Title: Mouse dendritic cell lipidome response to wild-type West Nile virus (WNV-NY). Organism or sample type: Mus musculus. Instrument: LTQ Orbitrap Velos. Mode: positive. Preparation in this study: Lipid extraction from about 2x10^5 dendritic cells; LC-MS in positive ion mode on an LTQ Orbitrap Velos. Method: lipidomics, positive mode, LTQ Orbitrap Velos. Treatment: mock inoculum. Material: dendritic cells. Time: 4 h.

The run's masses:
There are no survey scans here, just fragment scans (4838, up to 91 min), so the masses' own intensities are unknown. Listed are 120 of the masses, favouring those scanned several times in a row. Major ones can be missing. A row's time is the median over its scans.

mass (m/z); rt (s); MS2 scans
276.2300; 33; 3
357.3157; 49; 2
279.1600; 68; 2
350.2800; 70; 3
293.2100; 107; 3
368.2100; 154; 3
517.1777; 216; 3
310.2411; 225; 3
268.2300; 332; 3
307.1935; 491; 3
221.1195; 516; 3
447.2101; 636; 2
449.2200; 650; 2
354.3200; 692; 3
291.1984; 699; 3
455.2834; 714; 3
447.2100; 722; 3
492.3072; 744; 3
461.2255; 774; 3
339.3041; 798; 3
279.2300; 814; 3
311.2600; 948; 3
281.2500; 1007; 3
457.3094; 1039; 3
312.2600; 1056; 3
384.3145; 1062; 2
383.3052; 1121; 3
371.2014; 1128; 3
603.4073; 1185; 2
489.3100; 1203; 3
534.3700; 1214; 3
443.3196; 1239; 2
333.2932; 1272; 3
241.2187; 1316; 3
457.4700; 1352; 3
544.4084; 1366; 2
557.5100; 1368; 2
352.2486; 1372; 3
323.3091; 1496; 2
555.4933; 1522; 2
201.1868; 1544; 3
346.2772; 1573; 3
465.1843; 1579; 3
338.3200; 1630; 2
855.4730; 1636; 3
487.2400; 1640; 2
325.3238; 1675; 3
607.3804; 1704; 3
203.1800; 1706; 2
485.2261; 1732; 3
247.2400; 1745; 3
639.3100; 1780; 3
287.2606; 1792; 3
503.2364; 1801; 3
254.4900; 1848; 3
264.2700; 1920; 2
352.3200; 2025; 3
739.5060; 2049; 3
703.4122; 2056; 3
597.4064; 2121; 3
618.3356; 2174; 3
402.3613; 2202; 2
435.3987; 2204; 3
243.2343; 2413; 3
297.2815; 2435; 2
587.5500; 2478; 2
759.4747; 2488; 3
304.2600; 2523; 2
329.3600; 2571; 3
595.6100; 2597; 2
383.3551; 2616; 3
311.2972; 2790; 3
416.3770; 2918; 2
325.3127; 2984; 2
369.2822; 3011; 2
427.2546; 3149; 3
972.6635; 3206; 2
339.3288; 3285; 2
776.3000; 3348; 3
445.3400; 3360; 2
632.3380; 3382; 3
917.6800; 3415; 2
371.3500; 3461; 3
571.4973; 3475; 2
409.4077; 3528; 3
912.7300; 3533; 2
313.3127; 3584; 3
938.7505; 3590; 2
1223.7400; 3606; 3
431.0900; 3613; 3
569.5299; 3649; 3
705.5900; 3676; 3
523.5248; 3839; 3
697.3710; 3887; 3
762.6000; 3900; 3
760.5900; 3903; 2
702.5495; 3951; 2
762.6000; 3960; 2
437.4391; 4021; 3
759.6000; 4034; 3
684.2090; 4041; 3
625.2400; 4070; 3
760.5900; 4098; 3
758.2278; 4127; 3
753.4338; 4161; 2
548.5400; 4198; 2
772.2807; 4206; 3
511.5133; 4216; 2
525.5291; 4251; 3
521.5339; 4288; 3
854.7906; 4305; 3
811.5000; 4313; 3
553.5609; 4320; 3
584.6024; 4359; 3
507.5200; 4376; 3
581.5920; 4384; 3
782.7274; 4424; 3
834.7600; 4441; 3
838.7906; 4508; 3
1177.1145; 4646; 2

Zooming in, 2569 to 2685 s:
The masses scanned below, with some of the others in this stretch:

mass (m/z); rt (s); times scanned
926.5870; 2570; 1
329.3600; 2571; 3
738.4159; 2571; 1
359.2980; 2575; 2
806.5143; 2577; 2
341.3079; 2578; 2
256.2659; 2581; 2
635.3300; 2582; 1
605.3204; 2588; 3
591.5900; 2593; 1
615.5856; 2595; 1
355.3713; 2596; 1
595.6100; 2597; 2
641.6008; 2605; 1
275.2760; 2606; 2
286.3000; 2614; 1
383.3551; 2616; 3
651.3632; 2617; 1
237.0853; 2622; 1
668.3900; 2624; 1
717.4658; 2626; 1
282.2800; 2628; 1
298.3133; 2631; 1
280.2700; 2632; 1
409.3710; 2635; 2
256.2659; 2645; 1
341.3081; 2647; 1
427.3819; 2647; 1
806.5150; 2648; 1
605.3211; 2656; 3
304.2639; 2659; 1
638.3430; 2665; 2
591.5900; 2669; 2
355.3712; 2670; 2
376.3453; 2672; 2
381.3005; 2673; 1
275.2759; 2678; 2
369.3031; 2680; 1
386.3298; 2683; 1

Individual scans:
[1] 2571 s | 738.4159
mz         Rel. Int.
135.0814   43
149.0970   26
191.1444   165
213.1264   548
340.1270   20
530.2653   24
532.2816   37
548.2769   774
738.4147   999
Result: Small ions: 135.0814 C9H11O+. Ranked ion formulas (unconfirmed): C42H57N3NaO7+ 0.16.

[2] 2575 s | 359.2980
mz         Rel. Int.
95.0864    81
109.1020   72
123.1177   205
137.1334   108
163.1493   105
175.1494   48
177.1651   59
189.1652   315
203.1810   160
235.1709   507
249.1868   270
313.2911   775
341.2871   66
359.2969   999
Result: The ion is C24H39O2+. Confidence 0.96. Likely class: Prenol lipids.

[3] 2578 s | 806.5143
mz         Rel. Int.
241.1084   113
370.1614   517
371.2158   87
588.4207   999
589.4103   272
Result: Likely formula C48H69N3O6 ([M+Na]+, ion C48H69N3NaO6+). Confidence 0.75. Likely class: Benzene and substituted derivatives. This scan alone may not settle the call.

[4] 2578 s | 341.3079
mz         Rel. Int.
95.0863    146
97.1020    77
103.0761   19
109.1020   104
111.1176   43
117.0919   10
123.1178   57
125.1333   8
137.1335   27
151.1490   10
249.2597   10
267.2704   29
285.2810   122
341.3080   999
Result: The ion is C21H41O3+. Confidence 1.00. Likely class: Glycerolipids.

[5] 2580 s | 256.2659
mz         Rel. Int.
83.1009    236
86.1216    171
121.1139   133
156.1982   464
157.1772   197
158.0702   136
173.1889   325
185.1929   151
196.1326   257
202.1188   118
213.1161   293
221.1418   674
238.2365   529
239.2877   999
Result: Tentative composition C16H34NO+. This scan alone may not settle the call. Some main peaks are unassigned, so the spectrum may be mixed.

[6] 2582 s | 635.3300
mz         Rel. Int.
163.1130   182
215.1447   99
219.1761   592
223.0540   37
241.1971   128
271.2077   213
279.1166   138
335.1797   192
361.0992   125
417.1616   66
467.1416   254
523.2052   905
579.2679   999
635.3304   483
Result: Losses from the precursor: C4H8 to 579.2679. Small ions: 163.1130 C11H15O+.

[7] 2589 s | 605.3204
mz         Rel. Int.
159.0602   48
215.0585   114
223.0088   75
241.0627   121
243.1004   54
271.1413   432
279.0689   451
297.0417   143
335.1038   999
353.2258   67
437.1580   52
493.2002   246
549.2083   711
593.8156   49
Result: The ion is C33H51O6P2+. This scan alone may not settle the call.

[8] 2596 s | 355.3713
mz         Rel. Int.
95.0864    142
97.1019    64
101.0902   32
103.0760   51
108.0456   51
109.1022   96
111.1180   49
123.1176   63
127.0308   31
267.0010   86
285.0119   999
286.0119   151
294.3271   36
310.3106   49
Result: Reads as siloxane background ion. Confidence 0.95.

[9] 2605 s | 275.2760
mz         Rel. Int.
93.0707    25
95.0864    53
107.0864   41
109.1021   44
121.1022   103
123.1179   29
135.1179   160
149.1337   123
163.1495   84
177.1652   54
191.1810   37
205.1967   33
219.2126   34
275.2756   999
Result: The ion is C20H35+. Confidence 1.00. Likely class: Unsaturated hydrocarbons.

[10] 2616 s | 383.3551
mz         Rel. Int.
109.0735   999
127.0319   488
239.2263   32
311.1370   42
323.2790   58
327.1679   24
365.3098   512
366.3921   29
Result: The ion is C24H47O3+. This scan alone may not settle the call. Some main peaks are unassigned, so the spectrum may be mixed.

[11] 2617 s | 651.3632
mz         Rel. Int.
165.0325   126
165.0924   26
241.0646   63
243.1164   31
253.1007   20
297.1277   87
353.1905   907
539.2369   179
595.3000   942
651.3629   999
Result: Losses from the precursor: C4H8 to 595.3000. Ranked ion formulas (unconfirmed): C35H57O7P2+ 0.68. Top candidate: [M+H]+ of C35H56O7P2.

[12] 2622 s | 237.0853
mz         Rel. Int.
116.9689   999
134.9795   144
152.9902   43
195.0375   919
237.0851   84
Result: Probably not a sample metabolite as such: calcium adduct ion, CaC8H21O3S+. Confidence 0.93.

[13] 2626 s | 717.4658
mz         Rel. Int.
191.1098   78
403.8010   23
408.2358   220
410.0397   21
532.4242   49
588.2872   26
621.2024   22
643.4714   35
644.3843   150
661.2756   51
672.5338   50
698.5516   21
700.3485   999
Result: Tentative composition C42H61N4O6+. This ion alone may not settle the call. Some main peaks are unassigned, so the spectrum may be mixed.

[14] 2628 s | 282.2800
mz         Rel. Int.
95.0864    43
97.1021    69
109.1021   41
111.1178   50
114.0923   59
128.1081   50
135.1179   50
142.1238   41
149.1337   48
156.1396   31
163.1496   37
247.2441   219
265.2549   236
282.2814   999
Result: A weak lead: FA 18:1 amide, C18H35NO, [M+H]+. Confidence 0.53.

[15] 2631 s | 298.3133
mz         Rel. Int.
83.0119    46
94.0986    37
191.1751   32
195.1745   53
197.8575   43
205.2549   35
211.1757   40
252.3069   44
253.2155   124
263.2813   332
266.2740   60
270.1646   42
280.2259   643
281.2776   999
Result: Tentative composition C19H40NO+.

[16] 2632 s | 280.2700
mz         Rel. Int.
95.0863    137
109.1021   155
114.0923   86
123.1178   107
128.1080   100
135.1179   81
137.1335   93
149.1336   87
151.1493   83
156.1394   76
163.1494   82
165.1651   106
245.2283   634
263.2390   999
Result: Unknown.

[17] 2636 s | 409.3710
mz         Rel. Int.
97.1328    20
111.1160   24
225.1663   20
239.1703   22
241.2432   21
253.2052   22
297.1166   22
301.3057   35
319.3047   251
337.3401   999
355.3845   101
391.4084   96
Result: The ion is C26H49O3+. This scan alone may not settle the call. Some main peaks are unassigned, so the spectrum may be mixed.

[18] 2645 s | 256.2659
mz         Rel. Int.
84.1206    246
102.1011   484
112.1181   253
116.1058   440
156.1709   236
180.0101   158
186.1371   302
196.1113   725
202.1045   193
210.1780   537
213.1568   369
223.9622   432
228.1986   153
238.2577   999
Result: Tentative composition C16H34NO+. This scan alone may not settle the call.

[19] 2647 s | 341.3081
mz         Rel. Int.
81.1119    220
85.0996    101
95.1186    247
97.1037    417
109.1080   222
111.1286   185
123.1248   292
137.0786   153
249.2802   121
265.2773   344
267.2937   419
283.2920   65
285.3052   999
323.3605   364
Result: The ion is C21H41O3+. This scan alone may not settle the call. Some main peaks are unassigned, so the spectrum may be mixed.

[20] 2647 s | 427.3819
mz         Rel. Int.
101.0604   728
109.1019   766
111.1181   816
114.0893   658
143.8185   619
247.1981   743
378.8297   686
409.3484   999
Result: Tentative composition C26H51O4+.

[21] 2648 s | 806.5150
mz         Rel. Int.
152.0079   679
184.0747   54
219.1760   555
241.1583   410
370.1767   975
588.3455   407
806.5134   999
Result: Tentatively CC(C)Cc1cc(Cn2c(=O)n(Cc3cc(CC(C)C)c(O)c(C(C)(C)C)c3)c(=O)n(Cc3cc(CC(C)C)c(O)c(C(C)(C)C)c3)c2=O)cc(C(C)(C)C)c1O or a related isomer (C48H69N3O6, [M+Na]+). Confidence 0.51. Likely class: Benzene and substituted derivatives.

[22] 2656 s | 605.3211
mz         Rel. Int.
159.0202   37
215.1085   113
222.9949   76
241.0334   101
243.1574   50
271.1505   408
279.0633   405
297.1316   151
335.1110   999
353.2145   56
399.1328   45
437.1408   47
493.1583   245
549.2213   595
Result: The ion is C33H51O6P2+. This scan alone may not settle the call. Some main peaks are unassigned, so the spectrum may be mixed.

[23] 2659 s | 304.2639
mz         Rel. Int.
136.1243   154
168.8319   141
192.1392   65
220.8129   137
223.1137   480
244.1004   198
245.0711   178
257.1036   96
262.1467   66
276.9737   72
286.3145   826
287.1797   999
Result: The ion is C18H35NNaO+. This ion alone may not settle the call.

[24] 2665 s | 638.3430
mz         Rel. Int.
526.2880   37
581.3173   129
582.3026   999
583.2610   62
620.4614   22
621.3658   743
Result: Tentative composition C33H54NO7P2+. This ion alone may not settle the call. Some main peaks are unassigned, so the spectrum may be mixed.

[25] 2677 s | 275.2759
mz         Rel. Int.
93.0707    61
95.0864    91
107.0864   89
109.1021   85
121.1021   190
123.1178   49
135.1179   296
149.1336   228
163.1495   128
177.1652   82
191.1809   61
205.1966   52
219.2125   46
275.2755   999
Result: The ion is C20H35+. Confidence 1.00.

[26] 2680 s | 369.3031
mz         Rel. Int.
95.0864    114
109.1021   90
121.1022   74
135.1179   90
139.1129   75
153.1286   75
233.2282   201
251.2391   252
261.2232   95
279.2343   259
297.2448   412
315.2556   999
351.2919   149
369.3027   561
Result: The ion is C22H41O4+. Confidence 0.92.
Candidates, with the chance of each: 1,6-dioxacyclotetracosane-7,24-dione, O=C1CCCCCCCCCCCCCCCCC(=O)OCCCCO1 as [M+H]+ 13%; O=C(O)CCCCCCCCCCCCCCCCC(=O)OCCCCO as [M+H-H2O]+ (in silico) 4%; other 83%

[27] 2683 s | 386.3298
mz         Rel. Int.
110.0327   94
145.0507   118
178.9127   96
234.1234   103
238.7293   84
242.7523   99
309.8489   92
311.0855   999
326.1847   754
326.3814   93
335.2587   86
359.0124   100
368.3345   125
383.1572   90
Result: Tentative composition C22H44NO4+. This ion alone may not settle the call. Some main peaks are unassigned, so the spectrum may be mixed.

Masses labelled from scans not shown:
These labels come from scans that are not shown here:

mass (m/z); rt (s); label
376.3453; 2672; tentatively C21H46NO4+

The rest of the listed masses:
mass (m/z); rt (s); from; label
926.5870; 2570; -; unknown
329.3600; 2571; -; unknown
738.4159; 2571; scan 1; unknown
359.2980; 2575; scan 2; C24H39O2+
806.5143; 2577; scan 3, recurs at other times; probably C48H69N3O6 [M+Na]+ (perhaps background, or a peak's tail)
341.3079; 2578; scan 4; C21H41O3+
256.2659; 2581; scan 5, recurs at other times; tentatively C16H34NO+ (the spectrum may be mixed) (perhaps background, or a peak's tail)
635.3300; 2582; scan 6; unknown
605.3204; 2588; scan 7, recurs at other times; probably C33H51O6P2+ (perhaps background, or a peak's tail)
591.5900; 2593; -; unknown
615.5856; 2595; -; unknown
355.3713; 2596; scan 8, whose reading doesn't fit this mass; unknown
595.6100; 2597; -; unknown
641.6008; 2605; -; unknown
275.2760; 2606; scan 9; C20H35+
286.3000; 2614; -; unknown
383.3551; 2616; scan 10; probably C24H47O3+ (the spectrum may be mixed)
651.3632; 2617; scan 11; unknown
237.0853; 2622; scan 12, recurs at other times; probably a calcium adduct ion (perhaps background, or a peak's tail)
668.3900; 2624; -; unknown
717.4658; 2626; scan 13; tentatively C42H61N4O6+ (the spectrum may be mixed)
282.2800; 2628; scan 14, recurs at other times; tentatively FA 18:1 amide, C18H35NO [M+H]+, usually a lab contaminant (perhaps background, or a peak's tail)
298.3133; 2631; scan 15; tentatively C19H40NO+
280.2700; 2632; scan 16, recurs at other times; unknown (perhaps background, or a peak's tail)
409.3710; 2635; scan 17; probably C26H49O3+ (the spectrum may be mixed)
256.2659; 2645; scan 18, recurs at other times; tentatively C16H34NO+ (perhaps background, or a peak's tail)
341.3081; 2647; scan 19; probably C21H41O3+ (the spectrum may be mixed)
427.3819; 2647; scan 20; tentatively C26H51O4+
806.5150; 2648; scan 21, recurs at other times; tentatively CC(C)Cc1cc(Cn2c(=O)n(Cc3cc(CC(C)C)c(O)c(C(C)(C)C)c3)c(=O)n(Cc3cc(CC(C)C)c(O)c(C(C)(C)C)c3)c2=O)cc(C(C)(C)C)c1O or an isomer, C48H69N3O6 [M+Na]+, usually a lab contaminant (perhaps background, or a peak's tail)
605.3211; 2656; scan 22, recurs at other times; probably C33H51O6P2+ (the spectrum may be mixed) (perhaps background, or a peak's tail)
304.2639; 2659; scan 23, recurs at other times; probably C18H35NNaO+ (perhaps background, or a peak's tail)
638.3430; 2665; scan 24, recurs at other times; tentatively C33H54NO7P2+ (the spectrum may be mixed) (perhaps background, or a peak's tail)
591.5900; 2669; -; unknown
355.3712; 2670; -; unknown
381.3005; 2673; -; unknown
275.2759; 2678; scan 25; C20H35+
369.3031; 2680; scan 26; C22H41O4+
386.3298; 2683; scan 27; tentatively C22H44NO4+ (the spectrum may be mixed)